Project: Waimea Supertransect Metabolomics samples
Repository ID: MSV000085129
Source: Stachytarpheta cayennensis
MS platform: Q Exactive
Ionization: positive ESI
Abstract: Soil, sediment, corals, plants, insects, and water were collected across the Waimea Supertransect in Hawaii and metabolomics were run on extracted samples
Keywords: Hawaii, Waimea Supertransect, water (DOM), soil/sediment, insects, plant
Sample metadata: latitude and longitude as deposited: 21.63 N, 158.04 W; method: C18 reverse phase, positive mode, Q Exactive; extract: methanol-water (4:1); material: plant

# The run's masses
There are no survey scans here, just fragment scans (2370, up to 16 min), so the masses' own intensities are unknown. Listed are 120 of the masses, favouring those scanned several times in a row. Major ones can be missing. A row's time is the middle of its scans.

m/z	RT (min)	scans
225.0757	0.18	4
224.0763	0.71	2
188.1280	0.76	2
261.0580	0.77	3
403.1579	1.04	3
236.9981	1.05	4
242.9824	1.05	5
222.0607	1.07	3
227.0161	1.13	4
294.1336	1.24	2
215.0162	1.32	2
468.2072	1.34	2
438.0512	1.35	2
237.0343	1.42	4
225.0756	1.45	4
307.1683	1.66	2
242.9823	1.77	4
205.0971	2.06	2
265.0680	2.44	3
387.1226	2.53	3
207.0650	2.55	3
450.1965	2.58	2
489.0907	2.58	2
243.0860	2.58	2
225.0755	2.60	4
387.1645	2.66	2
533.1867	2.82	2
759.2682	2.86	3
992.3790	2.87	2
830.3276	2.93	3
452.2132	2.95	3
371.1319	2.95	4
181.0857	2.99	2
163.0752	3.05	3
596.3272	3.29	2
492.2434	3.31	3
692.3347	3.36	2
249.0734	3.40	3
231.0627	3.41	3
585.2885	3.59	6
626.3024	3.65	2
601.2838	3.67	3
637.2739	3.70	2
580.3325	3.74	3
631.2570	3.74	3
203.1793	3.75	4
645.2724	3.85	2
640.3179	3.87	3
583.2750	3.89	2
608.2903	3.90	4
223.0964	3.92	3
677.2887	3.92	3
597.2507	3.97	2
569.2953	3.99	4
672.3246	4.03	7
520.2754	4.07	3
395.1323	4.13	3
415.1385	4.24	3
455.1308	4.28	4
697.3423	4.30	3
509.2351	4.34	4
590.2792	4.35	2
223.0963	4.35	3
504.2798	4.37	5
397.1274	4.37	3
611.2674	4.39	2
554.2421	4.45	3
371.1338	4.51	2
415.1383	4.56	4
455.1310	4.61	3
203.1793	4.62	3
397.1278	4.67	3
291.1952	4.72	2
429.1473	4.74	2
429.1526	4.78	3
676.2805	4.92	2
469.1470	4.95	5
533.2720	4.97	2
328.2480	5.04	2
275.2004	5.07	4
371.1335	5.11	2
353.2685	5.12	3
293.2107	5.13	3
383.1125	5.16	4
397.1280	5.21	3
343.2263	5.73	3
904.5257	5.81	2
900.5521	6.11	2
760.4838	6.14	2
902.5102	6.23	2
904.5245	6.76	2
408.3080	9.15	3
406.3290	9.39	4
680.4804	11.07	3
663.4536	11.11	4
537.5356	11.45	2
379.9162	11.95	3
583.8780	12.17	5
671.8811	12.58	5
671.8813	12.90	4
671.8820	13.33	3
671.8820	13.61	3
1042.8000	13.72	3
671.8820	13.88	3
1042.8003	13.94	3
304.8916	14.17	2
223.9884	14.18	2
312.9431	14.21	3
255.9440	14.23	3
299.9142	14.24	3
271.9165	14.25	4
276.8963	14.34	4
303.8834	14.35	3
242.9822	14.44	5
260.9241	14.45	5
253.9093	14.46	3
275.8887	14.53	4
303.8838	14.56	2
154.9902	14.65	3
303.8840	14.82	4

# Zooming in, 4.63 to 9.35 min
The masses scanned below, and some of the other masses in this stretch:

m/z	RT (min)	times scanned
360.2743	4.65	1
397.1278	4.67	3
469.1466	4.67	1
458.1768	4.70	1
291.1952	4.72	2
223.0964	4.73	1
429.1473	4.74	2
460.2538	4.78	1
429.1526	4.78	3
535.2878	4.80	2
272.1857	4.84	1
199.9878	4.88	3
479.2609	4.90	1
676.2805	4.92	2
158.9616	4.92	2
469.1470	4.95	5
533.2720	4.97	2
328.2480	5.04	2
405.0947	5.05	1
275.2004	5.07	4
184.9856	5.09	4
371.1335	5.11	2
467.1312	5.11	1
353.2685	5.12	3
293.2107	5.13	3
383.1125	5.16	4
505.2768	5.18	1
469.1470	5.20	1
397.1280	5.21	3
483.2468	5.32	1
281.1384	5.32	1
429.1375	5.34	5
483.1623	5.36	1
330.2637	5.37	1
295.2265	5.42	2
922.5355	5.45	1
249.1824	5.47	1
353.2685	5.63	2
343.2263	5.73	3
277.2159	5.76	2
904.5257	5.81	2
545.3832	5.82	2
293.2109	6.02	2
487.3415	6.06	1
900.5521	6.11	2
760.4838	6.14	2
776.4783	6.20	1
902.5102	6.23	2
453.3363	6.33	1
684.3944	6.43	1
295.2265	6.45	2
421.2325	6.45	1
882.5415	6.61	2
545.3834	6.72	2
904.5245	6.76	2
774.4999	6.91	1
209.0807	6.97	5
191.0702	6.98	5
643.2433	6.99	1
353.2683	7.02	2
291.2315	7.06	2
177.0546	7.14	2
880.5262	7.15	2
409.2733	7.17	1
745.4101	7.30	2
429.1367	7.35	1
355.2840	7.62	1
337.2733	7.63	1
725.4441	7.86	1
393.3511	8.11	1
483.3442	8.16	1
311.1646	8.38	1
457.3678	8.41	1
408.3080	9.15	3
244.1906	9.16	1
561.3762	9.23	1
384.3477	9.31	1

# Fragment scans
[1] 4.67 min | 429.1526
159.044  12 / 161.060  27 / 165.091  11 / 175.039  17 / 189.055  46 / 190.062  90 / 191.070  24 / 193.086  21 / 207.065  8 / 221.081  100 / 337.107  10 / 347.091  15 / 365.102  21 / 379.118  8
Likely formula C23H24O8 ([M+H]+, ion C23H25O8+). Estimated probability 0.85.
Assigned peaks:
  159.044 C10H7O2+
  161.060 C10H9O2+
  165.091 C10H13O2+
  175.039 C10H7O3+
  189.055 C11H9O3+
  190.062 C11H10O3+•
  191.070 C11H11O3+
  193.086 C11H13O3+
  207.065 C11H11O4+
  221.081 C12H13O4+
  337.107 C20H17O5+
  347.091 C21H15O5+
  365.102 C21H17O6+
  379.118 C22H19O6+
Ranked candidates for C23H24O8 [M+H]+:
  COC(=O)C=Cc1ccc(OCOc2ccc(C=CC(=O)OC)cc2OC)c(OC)c1 (0.18)
  COC(=O)C=Cc1cc(OC)c2c(c1)C(C(=O)OC)C(c1ccc(OC)c(OC)c1)O2 (0.07)
  none of these (0.75)

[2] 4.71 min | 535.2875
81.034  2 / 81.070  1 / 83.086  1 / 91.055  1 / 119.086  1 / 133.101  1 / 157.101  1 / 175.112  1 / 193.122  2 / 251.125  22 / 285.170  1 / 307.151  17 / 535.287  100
Likely formula C27H44O9 ([M+Na]+, ion C27H44NaO9+). Estimated probability 0.99.
Assigned peaks:
  81.034 C5H5O+
  81.070 C6H9+
  83.086 C6H11+
  91.055 C7H7+
  119.086 C9H11+
  133.101 C10H13+
  157.101 C12H13+
  175.112 C12H15O+
  193.122 C12H17O2+
  251.125 C12H20NaO4+
  285.170 C15H25O5+
  307.151 C15H24NaO5+
  535.287 precursor

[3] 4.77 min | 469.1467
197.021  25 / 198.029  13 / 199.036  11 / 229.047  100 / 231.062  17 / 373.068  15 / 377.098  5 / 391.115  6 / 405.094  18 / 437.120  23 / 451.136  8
Tentative composition C23H26NaO9+. May be an in-source fragment. Estimated probability 0.77.
Assigned peaks:
  197.021 C10H6NaO3+
  198.029 C10H7NaO3+•
  199.036 C10H8NaO3+
  229.047 C11H10NaO4+
  231.062 C11H12NaO4+
  391.115 C21H20NaO6+
  437.120 C22H22NaO8+
  451.136 C23H24NaO8+

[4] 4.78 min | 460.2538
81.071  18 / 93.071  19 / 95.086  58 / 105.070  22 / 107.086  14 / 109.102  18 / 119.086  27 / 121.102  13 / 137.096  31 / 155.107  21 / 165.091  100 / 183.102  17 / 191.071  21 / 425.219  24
Tentative composition C22H38NO9+. Estimated probability 0.70.
Assigned peaks:
  81.071 C6H9+
  93.071 C7H9+
  95.086 C7H11+
  105.070 C8H9+
  107.086 C8H11+
  109.102 C8H13+
  119.086 C9H11+
  121.102 C9H13+
  137.096 C9H13O+
  155.107 C9H15O2+
  165.091 C10H13O2+
  183.102 C10H15O3+
  191.071 C11H11O3+

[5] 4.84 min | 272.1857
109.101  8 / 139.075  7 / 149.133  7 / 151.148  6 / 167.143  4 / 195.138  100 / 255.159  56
Composition C14H26NO4+; not identified further. Estimated probability 1.00.
Assigned peaks:
  109.101 C8H13+
  139.075 C8H11O2+
  149.133 C11H17+
  151.148 C11H19+
  167.143 C11H19O+
  195.138 C12H19O2+
  255.159 C14H23O4+

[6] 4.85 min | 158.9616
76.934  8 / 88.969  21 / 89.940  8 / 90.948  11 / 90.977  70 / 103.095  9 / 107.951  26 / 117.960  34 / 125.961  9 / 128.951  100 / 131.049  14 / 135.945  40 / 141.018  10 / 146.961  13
Likely salt cluster ion. Estimated probability 0.80.

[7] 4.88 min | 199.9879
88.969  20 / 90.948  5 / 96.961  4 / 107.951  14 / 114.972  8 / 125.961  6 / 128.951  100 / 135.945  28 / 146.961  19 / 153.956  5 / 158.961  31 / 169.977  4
Likely inorganic or metal-containing ion. Estimated probability 0.80.

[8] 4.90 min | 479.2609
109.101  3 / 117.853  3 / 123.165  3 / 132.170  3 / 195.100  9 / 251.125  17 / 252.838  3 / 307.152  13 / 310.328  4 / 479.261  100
Composition C24H40NaO8+; not identified further. Estimated probability 0.95. Likely class: Benzene and substituted derivatives. This ion alone may not settle the call.
Assigned peaks:
  109.101 C8H13+
  195.100 C9H16NaO3+
  251.125 C12H20NaO4+
  307.152 C15H24NaO5+
  479.261 precursor

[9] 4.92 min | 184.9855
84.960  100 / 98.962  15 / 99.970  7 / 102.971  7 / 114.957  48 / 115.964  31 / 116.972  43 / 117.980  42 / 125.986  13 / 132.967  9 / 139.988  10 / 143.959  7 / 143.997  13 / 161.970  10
Likely inorganic or metal-containing ion. Estimated probability 0.80.

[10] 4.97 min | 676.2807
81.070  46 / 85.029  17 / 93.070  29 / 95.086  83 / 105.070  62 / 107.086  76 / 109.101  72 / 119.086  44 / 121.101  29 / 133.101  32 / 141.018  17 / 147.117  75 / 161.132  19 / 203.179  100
Likely formula C30H42O16 ([M+NH4]+, ion C30H46NO16+). Estimated probability 0.83.
Assigned peaks:
  81.070 C6H9+
  85.029 C4H5O2+
  93.070 C7H9+
  95.086 C7H11+
  105.070 C8H9+
  107.086 C8H11+
  109.101 C8H13+
  119.086 C9H11+
  121.101 C9H13+
  133.101 C10H13+
  141.018 C6H5O4+
  147.117 C11H15+
  161.132 C12H17+
  203.179 C15H23+

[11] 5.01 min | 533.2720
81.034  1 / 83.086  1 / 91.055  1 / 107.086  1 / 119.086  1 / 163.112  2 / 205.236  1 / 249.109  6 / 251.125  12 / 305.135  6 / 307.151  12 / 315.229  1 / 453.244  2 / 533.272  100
Likely formula C27H42O9 ([M+Na]+, ion C27H42NaO9+). Estimated probability 0.89.
Assigned peaks:
  81.034 C5H5O+
  83.086 C6H11+
  91.055 C7H7+
  107.086 C8H11+
  119.086 C9H11+
  163.112 C11H15O+
  249.109 C12H18NaO4+
  251.125 C12H20NaO4+
  307.151 C15H24NaO5+
  315.229 C19H32NaO2+
  533.272 precursor

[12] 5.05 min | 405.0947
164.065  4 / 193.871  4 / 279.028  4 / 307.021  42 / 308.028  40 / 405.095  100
Tentative composition C21H18NaO7+. A better scan would help confirm this.

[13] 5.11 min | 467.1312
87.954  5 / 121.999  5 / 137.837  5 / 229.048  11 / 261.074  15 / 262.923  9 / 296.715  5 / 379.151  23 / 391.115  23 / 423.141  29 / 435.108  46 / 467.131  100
Likely formula C23H24O9 ([M+Na]+, ion C23H24NaO9+).

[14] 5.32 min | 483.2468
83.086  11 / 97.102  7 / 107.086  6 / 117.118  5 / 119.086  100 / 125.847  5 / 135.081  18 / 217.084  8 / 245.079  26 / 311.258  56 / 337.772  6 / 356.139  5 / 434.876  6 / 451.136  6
Fragments with one fitting formula: 135.081 C9H11O+, 119.086 C9H11+, 107.086 C8H11+, 97.102 C7H13+. Formula: undetermined. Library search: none.

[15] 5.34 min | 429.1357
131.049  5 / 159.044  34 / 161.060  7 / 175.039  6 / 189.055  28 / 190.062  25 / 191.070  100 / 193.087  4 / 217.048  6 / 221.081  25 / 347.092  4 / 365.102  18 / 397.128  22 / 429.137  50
Tentative composition C17H26NaO11+. Estimated probability 0.66.
Assigned peaks:
  131.049 C9H7O+
  159.044 C10H7O2+
  161.060 C10H9O2+
  175.039 C10H7O3+
  189.055 C11H9O3+
  190.062 C11H10O3+•
  191.070 C11H11O3+
  193.087 C11H13O3+
  217.048 C10H10NaO4+
  221.081 C12H13O4+
  429.137 precursor
Ranked candidates for C17H26O11 [M+Na]+:
  Ipolamiide, COC(=O)C1=COC(OC2OC(CO)C(O)C(O)C2O)C2C(C)(O)CCC12O (0.38)
  Shanzhiside methyl ester, COC(=O)C1=COC(OC2OC(CO)C(O)C(O)C2O)C2C1C(O)CC2(C)O (0.03)
  none of these (0.59)

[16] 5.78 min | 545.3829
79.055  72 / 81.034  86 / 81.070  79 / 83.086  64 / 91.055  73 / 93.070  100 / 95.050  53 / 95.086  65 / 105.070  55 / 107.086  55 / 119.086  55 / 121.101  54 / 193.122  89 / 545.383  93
Composition C33H53O6+; not identified further. Estimated probability 0.94.
Assigned peaks:
  79.055 C6H7+
  81.034 C5H5O+
  81.070 C6H9+
  83.086 C6H11+
  91.055 C7H7+
  93.070 C7H9+
  95.050 C6H7O+
  95.086 C7H11+
  105.070 C8H9+
  107.086 C8H11+
  119.086 C9H11+
  121.101 C9H13+
  193.122 C12H17O2+
  545.383 precursor

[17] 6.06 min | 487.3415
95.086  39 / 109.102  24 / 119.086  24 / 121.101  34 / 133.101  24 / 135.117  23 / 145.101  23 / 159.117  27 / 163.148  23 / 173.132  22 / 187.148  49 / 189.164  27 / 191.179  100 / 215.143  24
Likely formula C30H46O5 ([M+H]+, ion C30H47O5+). Estimated probability 0.91.
Assigned peaks:
  95.086 C7H11+
  109.102 C8H13+
  119.086 C9H11+
  121.101 C9H13+
  133.101 C10H13+
  135.117 C10H15+
  145.101 C11H13+
  159.117 C12H15+
  163.148 C12H19+
  173.132 C13H17+
  187.148 C14H19+
  189.164 C14H21+
  191.179 C14H23+
  215.143 C15H19O+

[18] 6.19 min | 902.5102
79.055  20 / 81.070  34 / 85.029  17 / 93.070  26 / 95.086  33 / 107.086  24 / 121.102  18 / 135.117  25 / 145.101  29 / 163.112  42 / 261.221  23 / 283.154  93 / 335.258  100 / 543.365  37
Likely formula C45H72O17 ([M+NH4]+, ion C45H76NO17+). Estimated probability 0.92.
Assigned peaks:
  79.055 C6H7+
  81.070 C6H9+
  85.029 C4H5O2+
  93.070 C7H9+
  95.086 C7H11+
  107.086 C8H11+
  121.102 C9H13+
  135.117 C10H15+
  145.101 C11H13+
  163.112 C11H15O+
  261.221 C18H29O+
  283.154 C15H23O5+
  335.258 C21H35O3+

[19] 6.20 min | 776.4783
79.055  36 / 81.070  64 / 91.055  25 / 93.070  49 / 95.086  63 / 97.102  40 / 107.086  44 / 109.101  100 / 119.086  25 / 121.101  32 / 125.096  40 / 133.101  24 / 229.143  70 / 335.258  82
Fragments with one fitting formula: 133.101 C10H13+, 125.096 C8H13O+, 121.101 C9H13+, 119.086 C9H11+, 109.101 C8H13+, 107.086 C8H11+, 97.102 C7H13+, 95.086 C7H11+, 93.070 C7H9+, 81.070 C6H9+. Formula: undetermined. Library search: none.

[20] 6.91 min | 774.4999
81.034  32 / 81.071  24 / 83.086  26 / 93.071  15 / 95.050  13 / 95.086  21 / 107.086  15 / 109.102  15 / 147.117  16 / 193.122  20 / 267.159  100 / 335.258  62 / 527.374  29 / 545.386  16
Fragments with one fitting formula: 147.117 C11H15+, 109.102 C8H13+, 107.086 C8H11+, 95.086 C7H11+, 95.050 C6H7O+, 83.086 C6H11+, 81.034 C5H5O+. Formula: undetermined. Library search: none.

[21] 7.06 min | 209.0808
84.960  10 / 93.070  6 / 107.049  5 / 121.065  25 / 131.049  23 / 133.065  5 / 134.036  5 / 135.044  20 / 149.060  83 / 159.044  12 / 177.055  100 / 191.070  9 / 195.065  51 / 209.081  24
Composition C11H13O4+; not identified further. Estimated probability 1.00.
Assigned peaks:
  93.070 C7H9+
  107.049 C7H7O+
  121.065 C8H9O+
  131.049 C9H7O+
  133.065 C9H9O+
  135.044 C8H7O2+
  149.060 C9H9O2+
  159.044 C10H7O2+
  177.055 C10H9O3+
  191.070 C11H11O3+
  195.065 C10H11O4+
  209.081 precursor

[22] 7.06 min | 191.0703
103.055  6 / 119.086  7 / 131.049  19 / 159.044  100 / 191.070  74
Level 3: related to the [M+H-H2O]+ ion of Sinapyl alcohol, COc1cc(C=CCO)cc(OC)c1O, with -H2 (-2.0157 Da). That gives C11H11O3+. Treat the relationship as a lead only.
Assigned peaks:
  103.055 C8H7+
  119.086 C9H11+
  131.049 C9H7O+
  159.044 C10H7O2+
  191.070 precursor

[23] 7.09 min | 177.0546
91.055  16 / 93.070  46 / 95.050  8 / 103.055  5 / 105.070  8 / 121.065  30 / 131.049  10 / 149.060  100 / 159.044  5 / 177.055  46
Composition C10H9O3+; not identified further. Estimated probability 1.00. Likely class: Benzofurans.
Assigned peaks:
  91.055 C7H7+
  93.070 C7H9+
  95.050 C6H7O+
  103.055 C8H7+
  105.070 C8H9+
  121.065 C8H9O+
  131.049 C9H7O+
  149.060 C9H9O2+
  159.044 C10H7O2+
  177.055 precursor

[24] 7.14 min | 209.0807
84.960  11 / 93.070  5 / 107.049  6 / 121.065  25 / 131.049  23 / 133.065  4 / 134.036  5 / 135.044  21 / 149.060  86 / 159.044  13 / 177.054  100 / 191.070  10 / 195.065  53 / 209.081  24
Composition C11H13O4+; not identified further. Estimated probability 1.00.
Assigned peaks:
  93.070 C7H9+
  107.049 C7H7O+
  121.065 C8H9O+
  131.049 C9H7O+
  133.065 C9H9O+
  135.044 C8H7O2+
  149.060 C9H9O2+
  159.044 C10H7O2+
  177.054 C10H9O3+
  191.070 C11H11O3+
  195.065 C10H11O4+
  209.081 precursor

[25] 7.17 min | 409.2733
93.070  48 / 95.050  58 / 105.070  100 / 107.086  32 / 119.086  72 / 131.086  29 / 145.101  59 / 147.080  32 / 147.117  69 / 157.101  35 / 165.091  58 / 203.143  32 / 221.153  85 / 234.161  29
Composition C27H37O3+; not identified further. Estimated probability 0.99. Likely class: Prenol lipids.
Assigned peaks:
  93.070 C7H9+
  95.050 C6H7O+
  105.070 C8H9+
  107.086 C8H11+
  119.086 C9H11+
  131.086 C10H11+
  145.101 C11H13+
  147.080 C10H11O+
  147.117 C11H15+
  157.101 C12H13+
  165.091 C10H13O2+
  203.143 C14H19O+
  221.153 C14H21O2+
  234.161 C15H22O2+•

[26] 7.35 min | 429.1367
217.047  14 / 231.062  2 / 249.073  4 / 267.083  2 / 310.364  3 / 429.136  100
Likely formula C17H26O11 ([M+Na]+, ion C17H26NaO11+). Estimated probability 0.98. Likely class: Prenol lipids.
Assigned peaks:
  217.047 C10H10NaO4+
  231.062 C11H12NaO4+
  249.073 C11H14NaO5+
  267.083 C11H16NaO6+
  429.136 precursor
Ranked candidates for C17H26O11 [M+Na]+:
  Ipolamiide, COC(=O)C1=COC(OC2OC(CO)C(O)C(O)C2O)C2C(C)(O)CCC12O (0.07)
  5,9-epi-penstemoside, COC(=O)C1=COC(OC2OC(CO)C(O)C(O)C2O)C2C(C)CC(O)C12O (0.07)
  none of these (0.86)

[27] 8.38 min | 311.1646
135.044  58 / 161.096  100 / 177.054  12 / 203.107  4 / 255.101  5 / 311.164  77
Level 2: Avobenzone | C20H22O3 | [M+H]+ | CC(C)(C)c1ccc(C(=O)CC(=O)c2ccc(OC)cc2)cc1. (Phenylpropanoids and polyketides > Linear 1,3-diarylpropanoids).
Assigned peaks:
  135.044 C8H7O2+ methylenedioxybenzyl or methoxybenzoyl
  161.096 C11H13O+ (piece *C(=O)c1ccc(C(C)(C)C)cc1)
  177.054 C10H9O3+ (piece *C(=O)CC(=O)c1ccc(OC)cc1)
  203.107 C13H15O2+ (piece *C(=O)CC(=O)c1ccc(C(C)(C)C)cc1)
  255.101 C16H15O3+ (piece *c1ccc(C(=O)CC(=O)c2ccc(OC)cc2)cc1)
  311.164 precursor

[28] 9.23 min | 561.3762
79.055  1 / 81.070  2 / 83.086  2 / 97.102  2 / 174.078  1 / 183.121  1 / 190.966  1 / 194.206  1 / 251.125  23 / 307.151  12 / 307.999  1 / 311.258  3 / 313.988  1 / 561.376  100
Likely formula C31H54O7 ([M+Na]+, ion C31H54NaO7+). Estimated probability 0.93. Likely class: Glycerolipids.
Assigned peaks:
  79.055 C6H7+
  81.070 C6H9+
  83.086 C6H11+
  97.102 C7H13+
  251.125 C12H20NaO4+
  307.151 C15H24NaO5+
  311.258 C19H35O3+
  561.376 precursor

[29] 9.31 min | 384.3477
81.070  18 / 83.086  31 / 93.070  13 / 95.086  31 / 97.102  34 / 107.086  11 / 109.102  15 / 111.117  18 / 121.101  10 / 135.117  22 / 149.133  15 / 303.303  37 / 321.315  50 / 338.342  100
Likely formula C23H45NO3 ([M+H]+, ion C23H46NO3+). Estimated probability 0.96.
Assigned peaks:
  81.070 C6H9+
  83.086 C6H11+
  93.070 C7H9+
  95.086 C7H11+
  97.102 C7H13+
  107.086 C8H11+
  109.102 C8H13+
  111.117 C8H15+
  121.101 C9H13+
  135.117 C10H15+
  149.133 C11H17+
  321.315 C22H41O+
  338.342 C22H44NO+
Ranked candidates for C23H45NO3 [M+H]+:
  23-amino-23-oxotricosanoic acid, NC(=O)CCCCCCCCCCCCCCCCCCCCCC(=O)O (0.14)
  none of these (0.86)

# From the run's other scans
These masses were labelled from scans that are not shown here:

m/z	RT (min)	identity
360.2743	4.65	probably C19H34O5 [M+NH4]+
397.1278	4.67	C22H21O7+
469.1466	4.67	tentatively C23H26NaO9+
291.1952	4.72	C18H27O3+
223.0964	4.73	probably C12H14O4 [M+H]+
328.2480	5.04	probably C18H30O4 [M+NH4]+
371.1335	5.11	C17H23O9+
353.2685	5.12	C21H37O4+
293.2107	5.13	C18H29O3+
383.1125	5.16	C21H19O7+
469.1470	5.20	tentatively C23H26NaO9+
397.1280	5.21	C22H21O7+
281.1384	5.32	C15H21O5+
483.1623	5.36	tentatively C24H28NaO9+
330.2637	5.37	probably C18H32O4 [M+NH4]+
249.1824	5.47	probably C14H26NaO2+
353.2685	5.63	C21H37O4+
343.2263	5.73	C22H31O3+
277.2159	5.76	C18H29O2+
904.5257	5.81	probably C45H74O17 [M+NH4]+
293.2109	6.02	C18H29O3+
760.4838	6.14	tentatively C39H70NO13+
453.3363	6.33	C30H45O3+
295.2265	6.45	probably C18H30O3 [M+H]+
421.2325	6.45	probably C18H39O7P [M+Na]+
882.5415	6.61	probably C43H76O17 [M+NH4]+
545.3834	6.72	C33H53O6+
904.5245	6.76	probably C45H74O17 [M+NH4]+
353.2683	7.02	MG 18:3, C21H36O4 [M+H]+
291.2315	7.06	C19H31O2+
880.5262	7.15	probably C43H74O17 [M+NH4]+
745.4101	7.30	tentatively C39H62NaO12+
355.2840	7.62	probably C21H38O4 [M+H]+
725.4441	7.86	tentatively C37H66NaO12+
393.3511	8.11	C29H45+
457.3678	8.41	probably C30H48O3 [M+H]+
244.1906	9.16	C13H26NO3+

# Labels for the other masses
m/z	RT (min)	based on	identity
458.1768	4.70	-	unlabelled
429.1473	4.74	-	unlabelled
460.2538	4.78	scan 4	tentatively C22H38NO9+
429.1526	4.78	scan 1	probably C23H24O8 [M+H]+
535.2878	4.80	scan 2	probably C27H44O9 [M+Na]+
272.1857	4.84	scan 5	C14H26NO4+
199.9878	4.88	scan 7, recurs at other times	probably an inorganic or metal-containing ion (perhaps background, or a peak's tail)
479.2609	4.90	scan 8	probably C24H40NaO8+
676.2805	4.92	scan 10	probably C30H42O16 [M+NH4]+
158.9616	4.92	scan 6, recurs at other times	probably a salt cluster ion (perhaps background, or a peak's tail)
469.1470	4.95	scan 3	tentatively C23H26NaO9+
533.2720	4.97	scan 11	probably C27H42O9 [M+Na]+
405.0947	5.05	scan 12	tentatively C21H18NaO7+
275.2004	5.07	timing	probably [M+H-2H2O]+ of the molecule that gives 328.2480 (C18H30O4)
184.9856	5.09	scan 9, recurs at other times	probably an inorganic or metal-containing ion (perhaps background, or a peak's tail)
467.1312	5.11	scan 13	probably C23H24O9 [M+Na]+
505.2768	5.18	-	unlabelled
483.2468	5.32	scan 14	unlabelled
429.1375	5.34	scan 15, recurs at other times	tentatively C17H26NaO11+ (perhaps background, or a peak's tail)
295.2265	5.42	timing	probably [M+H-H2O]+ of the molecule that gives 330.2637 (C18H32O4)
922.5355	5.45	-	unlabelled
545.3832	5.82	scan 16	C33H53O6+
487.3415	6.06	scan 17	probably C30H46O5 [M+H]+
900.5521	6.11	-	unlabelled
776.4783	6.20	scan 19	unlabelled
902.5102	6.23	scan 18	probably C45H72O17 [M+NH4]+
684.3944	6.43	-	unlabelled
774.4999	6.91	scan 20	unlabelled
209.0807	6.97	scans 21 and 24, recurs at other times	C11H13O4+ (perhaps background, or a peak's tail)
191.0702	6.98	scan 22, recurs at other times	C11H11O3+ (perhaps background, or a peak's tail)
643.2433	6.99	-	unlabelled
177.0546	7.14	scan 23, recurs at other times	C10H9O3+ (perhaps background, or a peak's tail)
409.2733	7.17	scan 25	C27H37O3+
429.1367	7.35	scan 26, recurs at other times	probably C17H26O11 [M+Na]+ (perhaps background, or a peak's tail)
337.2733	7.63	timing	probably [M+H-H2O]+ of the molecule that gives 355.2840 (C21H38O4)
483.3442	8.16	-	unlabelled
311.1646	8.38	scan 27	putatively Avobenzone, C20H22O3 [M+H]+
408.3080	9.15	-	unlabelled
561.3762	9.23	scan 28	probably C31H54O7 [M+Na]+
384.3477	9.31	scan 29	probably C23H45NO3 [M+H]+

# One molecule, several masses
- At 5.04 min, 2 masses probably come from one molecule, C18H30O4: 328.2480 [M+NH4]+ and 275.2004 [M+H-2H2O]+.
- At 5.37 min, 2 masses probably come from one molecule, C18H32O4: 330.2637 [M+NH4]+ and 295.2265 [M+H-H2O]+.
- At 7.62 min, 2 masses probably come from one molecule, C21H38O4: 355.2840 [M+H]+ and 337.2733 [M+H-H2O]+.